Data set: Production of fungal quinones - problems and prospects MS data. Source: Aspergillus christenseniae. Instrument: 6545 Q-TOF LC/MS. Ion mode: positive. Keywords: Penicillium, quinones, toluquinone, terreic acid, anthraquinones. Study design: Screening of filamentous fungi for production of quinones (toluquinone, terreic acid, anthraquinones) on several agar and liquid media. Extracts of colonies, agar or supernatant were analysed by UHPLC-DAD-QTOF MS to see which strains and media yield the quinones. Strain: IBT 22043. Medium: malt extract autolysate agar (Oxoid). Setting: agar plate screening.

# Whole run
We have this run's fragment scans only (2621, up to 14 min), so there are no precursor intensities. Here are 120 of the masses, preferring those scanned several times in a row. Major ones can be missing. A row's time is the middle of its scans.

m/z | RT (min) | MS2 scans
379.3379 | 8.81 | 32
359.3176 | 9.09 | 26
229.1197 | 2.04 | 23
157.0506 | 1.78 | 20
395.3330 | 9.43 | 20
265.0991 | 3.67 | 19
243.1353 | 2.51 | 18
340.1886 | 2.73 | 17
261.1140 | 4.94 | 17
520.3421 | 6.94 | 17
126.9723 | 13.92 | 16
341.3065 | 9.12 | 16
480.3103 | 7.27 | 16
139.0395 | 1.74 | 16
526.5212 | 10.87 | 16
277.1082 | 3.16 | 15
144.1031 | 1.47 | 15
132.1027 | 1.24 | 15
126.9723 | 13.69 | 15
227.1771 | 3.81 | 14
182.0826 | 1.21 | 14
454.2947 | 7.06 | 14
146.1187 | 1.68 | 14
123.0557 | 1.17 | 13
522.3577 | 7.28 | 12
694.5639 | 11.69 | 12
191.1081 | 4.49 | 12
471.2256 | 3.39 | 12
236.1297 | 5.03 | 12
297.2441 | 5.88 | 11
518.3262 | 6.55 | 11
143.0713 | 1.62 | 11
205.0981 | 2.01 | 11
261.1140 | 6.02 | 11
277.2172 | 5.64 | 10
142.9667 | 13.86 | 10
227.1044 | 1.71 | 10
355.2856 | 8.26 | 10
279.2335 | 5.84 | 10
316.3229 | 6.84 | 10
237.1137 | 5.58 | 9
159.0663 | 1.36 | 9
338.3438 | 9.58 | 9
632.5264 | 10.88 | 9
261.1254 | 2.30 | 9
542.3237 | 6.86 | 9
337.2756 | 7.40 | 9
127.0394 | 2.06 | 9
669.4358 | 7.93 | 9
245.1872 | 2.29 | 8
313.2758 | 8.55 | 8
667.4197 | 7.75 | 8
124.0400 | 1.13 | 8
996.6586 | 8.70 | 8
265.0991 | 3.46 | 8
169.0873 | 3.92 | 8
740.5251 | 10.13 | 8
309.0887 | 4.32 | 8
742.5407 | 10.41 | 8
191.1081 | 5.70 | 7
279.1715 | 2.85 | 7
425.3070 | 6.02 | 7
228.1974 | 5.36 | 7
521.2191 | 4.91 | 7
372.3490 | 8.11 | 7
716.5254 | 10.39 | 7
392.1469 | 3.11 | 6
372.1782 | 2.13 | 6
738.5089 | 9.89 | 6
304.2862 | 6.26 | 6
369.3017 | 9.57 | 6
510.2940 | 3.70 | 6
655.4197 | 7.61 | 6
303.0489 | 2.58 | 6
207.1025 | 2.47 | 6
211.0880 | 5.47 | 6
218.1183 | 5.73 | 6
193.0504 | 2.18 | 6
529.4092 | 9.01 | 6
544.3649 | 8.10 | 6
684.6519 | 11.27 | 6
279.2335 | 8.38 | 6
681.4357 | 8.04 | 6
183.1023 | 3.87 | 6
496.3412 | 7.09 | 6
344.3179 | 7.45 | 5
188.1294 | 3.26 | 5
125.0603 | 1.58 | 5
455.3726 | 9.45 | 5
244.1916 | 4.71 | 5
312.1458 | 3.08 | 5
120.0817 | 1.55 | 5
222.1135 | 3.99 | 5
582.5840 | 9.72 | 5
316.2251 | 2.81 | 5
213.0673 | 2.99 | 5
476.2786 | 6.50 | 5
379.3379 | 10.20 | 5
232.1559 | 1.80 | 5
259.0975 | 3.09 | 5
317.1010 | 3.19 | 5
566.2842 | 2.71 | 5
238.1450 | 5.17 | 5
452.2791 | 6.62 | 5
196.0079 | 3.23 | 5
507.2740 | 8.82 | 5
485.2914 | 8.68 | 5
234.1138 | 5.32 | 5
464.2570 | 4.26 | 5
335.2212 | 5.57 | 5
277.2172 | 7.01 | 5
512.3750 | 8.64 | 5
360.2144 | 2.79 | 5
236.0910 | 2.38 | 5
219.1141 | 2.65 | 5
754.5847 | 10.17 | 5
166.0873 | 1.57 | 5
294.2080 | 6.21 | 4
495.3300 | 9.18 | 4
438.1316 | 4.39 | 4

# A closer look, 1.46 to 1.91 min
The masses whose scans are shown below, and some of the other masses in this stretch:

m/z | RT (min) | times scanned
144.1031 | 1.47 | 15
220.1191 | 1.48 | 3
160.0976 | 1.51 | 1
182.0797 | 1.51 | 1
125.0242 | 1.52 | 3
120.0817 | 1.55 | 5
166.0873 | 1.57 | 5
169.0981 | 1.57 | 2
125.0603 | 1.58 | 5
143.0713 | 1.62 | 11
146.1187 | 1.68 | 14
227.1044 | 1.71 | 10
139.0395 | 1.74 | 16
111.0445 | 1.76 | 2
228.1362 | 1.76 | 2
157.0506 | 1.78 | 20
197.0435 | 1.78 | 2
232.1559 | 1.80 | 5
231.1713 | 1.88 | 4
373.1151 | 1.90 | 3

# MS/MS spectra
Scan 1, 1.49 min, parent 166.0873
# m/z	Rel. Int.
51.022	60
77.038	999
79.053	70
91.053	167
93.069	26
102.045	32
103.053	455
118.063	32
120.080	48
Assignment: Putatively Phenylalanine (C9H11NO2, [M+H]+): NC(Cc1ccccc1)C(=O)O A positional isomer or stereoisomer could give the same spectrum. (Organic acids and derivatives > Carboxylic acids and derivatives).
Peaks:
51.022 C4H3+
77.038 C6H5+ phenyl
79.053 C6H7+ from *c1ccccc1
91.053 C7H7+ benzyl/tropylium
93.069 C7H9+ from *Cc1ccccc1
103.053 C8H7+ loss of CH5NO2
118.063 C8H8N+ loss of CH4O2
120.080 C8H10N+ phenylalanine immonium

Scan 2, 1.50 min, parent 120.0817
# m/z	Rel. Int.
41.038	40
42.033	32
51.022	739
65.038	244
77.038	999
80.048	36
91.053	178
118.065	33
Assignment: Composition C8H10N+; not identified further. Estimated probability 1.00. Likely class: Benzene and substituted derivatives.
Peaks:
51.022 C4H3+ loss of C4H7N
65.038 C5H5+ loss of C3H5N
77.038 C6H5+ loss of C2H5N
91.053 C7H7+ loss of CH3N

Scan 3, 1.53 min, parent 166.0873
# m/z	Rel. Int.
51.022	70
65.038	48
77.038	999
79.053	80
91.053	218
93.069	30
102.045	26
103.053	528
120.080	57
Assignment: [M+H]+ of Phenylalanine (C9H11NO2); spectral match. NC(Cc1ccccc1)C(=O)O A positional isomer or stereoisomer could give the same spectrum. (Carboxylic acids and derivatives).
Peaks:
51.022 C4H3+
65.038 C5H5+
77.038 C6H5+ phenyl
79.053 C6H7+ from *c1ccccc1
91.053 C7H7+ benzyl/tropylium
93.069 C7H9+ from *Cc1ccccc1
103.053 C8H7+ loss of CH5NO2
120.080 C8H10N+ phenylalanine immonium

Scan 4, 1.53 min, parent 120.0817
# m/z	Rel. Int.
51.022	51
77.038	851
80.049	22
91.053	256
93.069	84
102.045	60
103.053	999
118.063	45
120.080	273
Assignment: Composition C8H10N+; not identified further. Estimated probability 1.00.
Peaks:
51.022 C4H3+ loss of C4H7N
77.038 C6H5+ loss of C2H5N
91.053 C7H7+ loss of CH3N
93.069 C7H9+ loss of HCN
103.053 C8H7+ loss of NH3
120.080 C8H10N+ precursor

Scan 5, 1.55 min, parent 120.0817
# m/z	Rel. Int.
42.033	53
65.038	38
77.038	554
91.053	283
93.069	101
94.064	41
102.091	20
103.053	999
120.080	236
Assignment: Composition C8H10N+; not identified further. Estimated probability 1.00.
Peaks:
42.033 C2H4N+ loss of C6H6
77.038 C6H5+ loss of C2H5N
91.053 C7H7+ loss of CH3N
93.069 C7H9+ loss of HCN
94.064 C6H8N+ loss of C2H2
103.053 C8H7+ loss of NH3
120.080 C8H10N+ precursor

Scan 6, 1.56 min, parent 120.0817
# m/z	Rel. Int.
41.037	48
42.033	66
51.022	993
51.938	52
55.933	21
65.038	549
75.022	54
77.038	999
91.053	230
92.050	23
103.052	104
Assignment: Composition C8H10N+; not identified further. Estimated probability 1.00. Likely class: Benzene and substituted derivatives.
Peaks:
42.033 C2H4N+ loss of C6H6
51.022 C4H3+ loss of C4H7N
65.038 C5H5+ loss of C3H5N
77.038 C6H5+ loss of C2H5N
91.053 C7H7+ loss of CH3N

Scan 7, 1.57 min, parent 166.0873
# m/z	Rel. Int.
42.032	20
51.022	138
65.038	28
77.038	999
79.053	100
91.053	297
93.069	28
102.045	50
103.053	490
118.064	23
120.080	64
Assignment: Putatively Phenylalanine (C9H11NO2, [M+H]+): NC(Cc1ccccc1)C(=O)O No standard was run, so an isomer is possible. Compound class: Organic acids and derivatives > Carboxylic acids and derivatives.
Peaks:
51.022 C4H3+
65.038 C5H5+
77.038 C6H5+ phenyl
79.053 C6H7+ from *c1ccccc1
91.053 C7H7+ benzyl/tropylium
93.069 C7H9+ from *Cc1ccccc1
103.053 C8H7+ loss of CH5NO2
118.064 C8H8N+ loss of CH4O2
120.080 C8H10N+ phenylalanine immonium

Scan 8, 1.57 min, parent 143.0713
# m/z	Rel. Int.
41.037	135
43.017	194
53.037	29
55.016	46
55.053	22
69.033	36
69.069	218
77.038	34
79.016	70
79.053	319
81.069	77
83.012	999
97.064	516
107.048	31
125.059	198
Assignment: Ion C7H11O3+, likely [M+H]+ of C7H10O3; structure open. Estimated probability 0.98.
Peaks:
43.017 C2H3O+
69.069 C5H9+ loss of C2H2O3
79.016 C5H3O+
79.053 C6H7+ loss of CH2O2 + H2O
81.069 C6H9+ loss of CH2O3
83.012 C4H3O2+ loss of C3H8O
97.064 C6H9O+ loss of CH2O2
125.059 C7H9O2+ loss of H2O

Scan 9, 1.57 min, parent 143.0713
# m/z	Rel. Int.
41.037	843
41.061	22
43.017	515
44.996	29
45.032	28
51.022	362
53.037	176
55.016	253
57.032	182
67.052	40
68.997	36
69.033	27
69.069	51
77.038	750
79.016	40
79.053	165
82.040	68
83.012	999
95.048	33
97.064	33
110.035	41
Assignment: Ion C7H11O3+, likely [M+H]+ of C7H10O3; structure open. Estimated probability 0.98.
Peaks:
41.037 C3H5+
43.017 C2H3O+
51.022 C4H3+ loss of C3H8O3
53.037 C4H5+ loss of C3H6O3
69.069 C5H9+ loss of C2H2O3
77.038 C6H5+
79.053 C6H7+ loss of CH2O2 + H2O
83.012 C4H3O2+ loss of C3H8O

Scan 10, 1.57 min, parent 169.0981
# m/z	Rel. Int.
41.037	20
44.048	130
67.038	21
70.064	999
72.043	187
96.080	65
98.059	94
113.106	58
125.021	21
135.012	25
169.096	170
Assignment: Tentatively Cyclo(-Ala-Pro), CC1N=C(O)C2CCCN2C1=O (C8H12N2O2, [M+H]+). Estimated probability 0.66. Likely class: Carboxylic acids and derivatives.
Possible structures for C8H12N2O2 [M+H]+ (probability):
Cyclo(-Ala-Pro), CC1N=C(O)C2CCCN2C1=O: 0.66
not listed: 0.34
Peaks:
44.048 C2H6N+
70.064 C4H8N+ loss of C4H5NO2
72.043 C3H6NO+ loss of C5H7NO
96.080 C6H10N+ loss of C2H3NO2
98.059 C5H8NO+ loss of C3H5NO
113.106 C6H13N2+ loss of C2O2
169.096 C8H13N2O2+ precursor

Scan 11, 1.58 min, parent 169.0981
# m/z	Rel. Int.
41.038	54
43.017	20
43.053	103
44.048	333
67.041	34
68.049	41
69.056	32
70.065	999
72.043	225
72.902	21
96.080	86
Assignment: Tentatively Cyclo(-Ala-Pro), CC1N=C(O)C2CCCN2C1=O (C8H12N2O2, [M+H]+). Estimated probability 0.65. Likely class: Carboxylic acids and derivatives.
Possible structures for C8H12N2O2 [M+H]+ (probability):
Cyclo(-Ala-Pro), CC1N=C(O)C2CCCN2C1=O: 0.65
not listed: 0.35
Peaks:
41.038 C3H5+
43.053 C3H7+
44.048 C2H6N+
68.049 C4H6N+
70.065 C4H8N+ loss of C4H5NO2
72.043 C3H6NO+ loss of C5H7NO
96.080 C6H10N+ loss of C2H3NO2

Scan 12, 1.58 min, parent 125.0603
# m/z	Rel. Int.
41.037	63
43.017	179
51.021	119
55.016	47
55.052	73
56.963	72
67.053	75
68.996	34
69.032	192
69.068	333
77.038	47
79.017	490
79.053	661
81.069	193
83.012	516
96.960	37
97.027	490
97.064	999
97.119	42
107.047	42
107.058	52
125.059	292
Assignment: Composition C7H9O2+; not identified further. Estimated probability 1.00.
Peaks:
41.037 C3H5+ loss of C4H4O2
43.017 C2H3O+ loss of C5H6O
67.053 C5H7+ loss of C2H2O2
69.032 C4H5O+ loss of C3H4O
69.068 C5H9+ loss of C2O2
77.038 C6H5+ loss of CH4O2
79.017 C5H3O+ loss of C2H6O
79.053 C6H7+ loss of CH2O2
81.069 C6H9+ loss of CO2
83.012 C4H3O2+ loss of C3H6
97.027 C5H5O2+ loss of C2H4
97.064 C6H9O+ loss of CO
107.047 C7H7O+ loss of H2O
125.059 C7H9O2+ precursor

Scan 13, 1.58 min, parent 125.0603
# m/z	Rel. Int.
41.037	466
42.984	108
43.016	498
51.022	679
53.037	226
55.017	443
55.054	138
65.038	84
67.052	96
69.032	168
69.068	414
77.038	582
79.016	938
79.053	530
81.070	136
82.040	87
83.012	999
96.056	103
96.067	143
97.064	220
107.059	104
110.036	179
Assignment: Composition C7H9O2+; not identified further. Estimated probability 1.00.
Peaks:
41.037 C3H5+ loss of C4H4O2
51.022 C4H3+ loss of C3H6O2
53.037 C4H5+ loss of C3H4O2
55.017 C3H3O+ loss of C4H6O
55.054 C4H7+ loss of C3H2O2
65.038 C5H5+ loss of C2H4O2
69.032 C4H5O+ loss of C3H4O
69.068 C5H9+ loss of C2O2
77.038 C6H5+ loss of CH4O2
79.016 C5H3O+ loss of C2H6O
79.053 C6H7+ loss of CH2O2
81.070 C6H9+ loss of CO2
83.012 C4H3O2+ loss of C3H6
97.064 C6H9O+ loss of CO
110.036 C6H6O2+•

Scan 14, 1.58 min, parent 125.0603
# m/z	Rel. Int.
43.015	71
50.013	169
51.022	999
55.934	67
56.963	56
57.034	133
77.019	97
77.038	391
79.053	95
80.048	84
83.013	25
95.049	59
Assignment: Ion C7H9O2+, likely [M+H]+ of C7H8O2; structure open. Estimated probability 0.82.
Peaks:
51.022 C4H3+ loss of C3H6O2
57.034 C3H5O+ loss of C4H4O
77.038 C6H5+ loss of CH4O2
79.053 C6H7+ loss of CH2O2
95.049 C6H7O+ loss of CH2O

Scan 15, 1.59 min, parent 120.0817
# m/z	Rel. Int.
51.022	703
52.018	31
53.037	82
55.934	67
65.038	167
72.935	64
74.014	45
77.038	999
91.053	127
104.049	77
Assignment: Composition C8H10N+; not identified further. Possibly formed in the source. Estimated probability 1.00.
Peaks:
51.022 C4H3+ loss of C4H7N
53.037 C4H5+ loss of C4H5N
65.038 C5H5+ loss of C3H5N
77.038 C6H5+ loss of C2H5N
91.053 C7H7+ loss of CH3N
104.049 C7H6N+ loss of CH4

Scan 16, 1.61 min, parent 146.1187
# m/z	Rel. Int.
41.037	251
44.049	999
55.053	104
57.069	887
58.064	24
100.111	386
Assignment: Composition C7H16NO2+; not identified further. Estimated probability 1.00. Likely class: Carboxylic acids and derivatives.
Peaks:
41.037 C3H5+
44.049 C2H6N+
55.053 C4H7+ loss of C3H9NO2
57.069 C4H9+ loss of C3H7NO2
100.111 C6H14N+ loss of CH2O2

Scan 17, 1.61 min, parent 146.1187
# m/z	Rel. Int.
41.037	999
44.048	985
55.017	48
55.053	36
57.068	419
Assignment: Composition C7H16NO2+; not identified further. Estimated probability 0.99.
Peaks:
44.048 C2H6N+
55.017 C3H3O+
57.068 C4H9+ loss of C3H7NO2

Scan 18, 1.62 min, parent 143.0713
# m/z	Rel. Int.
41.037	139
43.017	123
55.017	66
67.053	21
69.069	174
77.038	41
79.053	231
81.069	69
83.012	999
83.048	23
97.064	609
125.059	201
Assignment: Composition C7H11O3+; not identified further. Estimated probability 1.00.
Peaks:
41.037 C3H5+
43.017 C2H3O+
55.017 C3H3O+ loss of C4H8O2
69.069 C5H9+ loss of C2H2O3
77.038 C6H5+
79.053 C6H7+ loss of CH2O2 + H2O
81.069 C6H9+ loss of CH2O3
83.012 C4H3O2+ loss of C3H8O
97.064 C6H9O+ loss of CH2O2
125.059 C7H9O2+ loss of H2O

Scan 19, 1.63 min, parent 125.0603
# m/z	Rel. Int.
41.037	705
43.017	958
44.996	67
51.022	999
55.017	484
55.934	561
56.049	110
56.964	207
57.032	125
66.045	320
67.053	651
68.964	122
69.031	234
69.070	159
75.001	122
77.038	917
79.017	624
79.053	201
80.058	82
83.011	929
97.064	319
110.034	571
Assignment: Ion C7H9O2+, likely [M+H]+ of C7H8O2; structure open. Estimated probability 0.82.
Peaks:
41.037 C3H5+ loss of C4H4O2
43.017 C2H3O+ loss of C5H6O
44.996 CHO2+ loss of C6H8
51.022 C4H3+ loss of C3H6O2
55.017 C3H3O+ loss of C4H6O
57.032 C3H5O+ loss of C4H4O
67.053 C5H7+ loss of C2H2O2
77.038 C6H5+ loss of CH4O2
79.017 C5H3O+ loss of C2H6O
79.053 C6H7+ loss of CH2O2
97.064 C6H9O+ loss of CO

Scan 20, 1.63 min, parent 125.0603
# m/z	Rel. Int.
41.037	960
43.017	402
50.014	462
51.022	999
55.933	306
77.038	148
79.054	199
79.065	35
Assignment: Ion C7H9O2+, likely [M+H]+ of C7H8O2; structure open. This scan alone may not settle the call. Estimated probability 0.79.
Peaks:
43.017 C2H3O+ loss of C5H6O
51.022 C4H3+ loss of C3H6O2
77.038 C6H5+ loss of CH4O2
79.054 C6H7+ loss of CH2O2

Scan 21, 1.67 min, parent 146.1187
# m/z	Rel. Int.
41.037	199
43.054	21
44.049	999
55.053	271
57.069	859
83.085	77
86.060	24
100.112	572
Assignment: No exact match. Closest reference: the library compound, NC(CC1CCCCC1)C(=O)O ([M+H]+ 172.1332), shifted by -26.0157 (-C2H2). 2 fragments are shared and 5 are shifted. So [M+H]+ of C7H15NO2. Likely change: C2H2 fewer. The link is tentative.
Peaks:
41.037 C3H5+
44.049 C2H6N+
55.053 C4H7+ loss of C3H9NO2
57.069 C4H9+ loss of C3H7NO2
83.085 C6H11+ loss of CH5NO2
86.060 C4H8NO+ loss of C3H8O
100.112 C6H14N+ loss of CH2O2

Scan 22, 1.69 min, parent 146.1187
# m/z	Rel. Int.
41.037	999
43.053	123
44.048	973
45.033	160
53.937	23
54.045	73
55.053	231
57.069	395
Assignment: Composition C7H16NO2+; not identified further. Estimated probability 1.00. Likely class: Carboxylic acids and derivatives.
Peaks:
43.053 C3H7+
44.048 C2H6N+
45.033 C2H5O+
57.069 C4H9+ loss of C3H7NO2

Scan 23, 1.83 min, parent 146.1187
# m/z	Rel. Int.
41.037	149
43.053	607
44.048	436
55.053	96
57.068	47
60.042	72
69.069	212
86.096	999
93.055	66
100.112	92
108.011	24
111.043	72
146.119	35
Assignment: Composition C7H16NO2+; not identified further. Estimated probability 1.00.
Peaks:
43.053 C3H7+
44.048 C2H6N+
69.069 C5H9+ loss of C2H7NO2
86.096 C5H12N+ loss of C2H4O2
100.112 C6H14N+ loss of CH2O2

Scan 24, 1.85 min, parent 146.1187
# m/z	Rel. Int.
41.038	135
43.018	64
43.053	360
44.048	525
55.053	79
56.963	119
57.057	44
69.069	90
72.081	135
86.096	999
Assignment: Composition C7H16NO2+; not identified further. Estimated probability 1.00. Likely class: Carboxylic acids and derivatives.
Peaks:
41.038 C3H5+
43.018 C2H3O+
43.053 C3H7+
44.048 C2H6N+
69.069 C5H9+ loss of C2H7NO2
72.081 C4H10N+ loss of C3H6O2
86.096 C5H12N+ loss of C2H4O2

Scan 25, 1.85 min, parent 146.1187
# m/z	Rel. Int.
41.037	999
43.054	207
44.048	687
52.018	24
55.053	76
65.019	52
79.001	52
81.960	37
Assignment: Composition C7H16NO2+; not identified further. Estimated probability 0.99.
Peaks:
41.037 C3H5+
43.054 C3H7+
44.048 C2H6N+
55.053 C4H7+ loss of C3H9NO2

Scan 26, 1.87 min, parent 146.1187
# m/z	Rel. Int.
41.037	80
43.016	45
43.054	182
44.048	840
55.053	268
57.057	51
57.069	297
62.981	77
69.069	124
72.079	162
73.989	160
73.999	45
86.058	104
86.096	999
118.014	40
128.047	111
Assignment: Composition C7H16NO2+; not identified further. Estimated probability 1.00. Likely class: Carboxylic acids and derivatives.
Peaks:
43.054 C3H7+
44.048 C2H6N+
57.069 C4H9+ loss of C3H7NO2
69.069 C5H9+ loss of C2H7NO2
86.096 C5H12N+ loss of C2H4O2

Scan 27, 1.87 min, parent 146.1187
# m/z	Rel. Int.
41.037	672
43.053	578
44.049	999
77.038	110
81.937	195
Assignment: Composition C7H16NO2+; not identified further. Estimated probability 0.99.
Peaks:
43.053 C3H7+
44.049 C2H6N+
77.038 C6H5+

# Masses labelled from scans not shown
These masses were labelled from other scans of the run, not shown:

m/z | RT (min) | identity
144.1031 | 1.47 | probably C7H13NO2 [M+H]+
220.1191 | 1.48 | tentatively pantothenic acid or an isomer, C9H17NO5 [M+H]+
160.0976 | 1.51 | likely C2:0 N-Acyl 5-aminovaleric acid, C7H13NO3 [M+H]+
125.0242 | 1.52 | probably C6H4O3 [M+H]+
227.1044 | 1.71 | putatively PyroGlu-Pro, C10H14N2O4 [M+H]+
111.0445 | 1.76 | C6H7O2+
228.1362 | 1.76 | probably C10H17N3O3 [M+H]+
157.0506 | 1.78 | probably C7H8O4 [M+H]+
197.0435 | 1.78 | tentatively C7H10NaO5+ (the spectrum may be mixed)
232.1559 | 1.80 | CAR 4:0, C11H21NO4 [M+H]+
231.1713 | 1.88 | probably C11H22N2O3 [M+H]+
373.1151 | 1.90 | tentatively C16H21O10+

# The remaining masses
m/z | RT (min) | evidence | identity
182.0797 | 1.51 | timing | probably [M+Na]+ of the molecule that gives 160.0976 (likely C2:0 N-Acyl 5-aminovaleric acid)
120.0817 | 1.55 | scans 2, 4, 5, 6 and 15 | C8H10N+
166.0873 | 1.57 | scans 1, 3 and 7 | putatively Phenylalanine, C9H11NO2 [M+H]+
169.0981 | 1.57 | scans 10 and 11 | tentatively Cyclo(-Ala-Pro), C8H12N2O2 [M+H]+
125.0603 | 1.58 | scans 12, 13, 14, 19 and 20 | probably C7H8O2 [M+H]+
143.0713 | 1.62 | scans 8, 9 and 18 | probably C7H10O3 [M+H]+
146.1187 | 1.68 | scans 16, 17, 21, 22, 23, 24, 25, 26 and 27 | probably C7H15NO2 [M+H]+
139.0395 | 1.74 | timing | probably [M+H-H2O]+ of the molecule that gives 157.0506 (C7H8O4)

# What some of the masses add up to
- At 1.51 min, 2 masses probably come from one molecule, likely C2:0 N-Acyl 5-aminovaleric acid (C7H13NO3): 160.0976 [M+H]+ and 182.0797 [M+Na]+.
- At 1.78 min, 2 masses probably come from one molecule, C7H8O4: 157.0506 [M+H]+ and 139.0395 [M+H-H2O]+.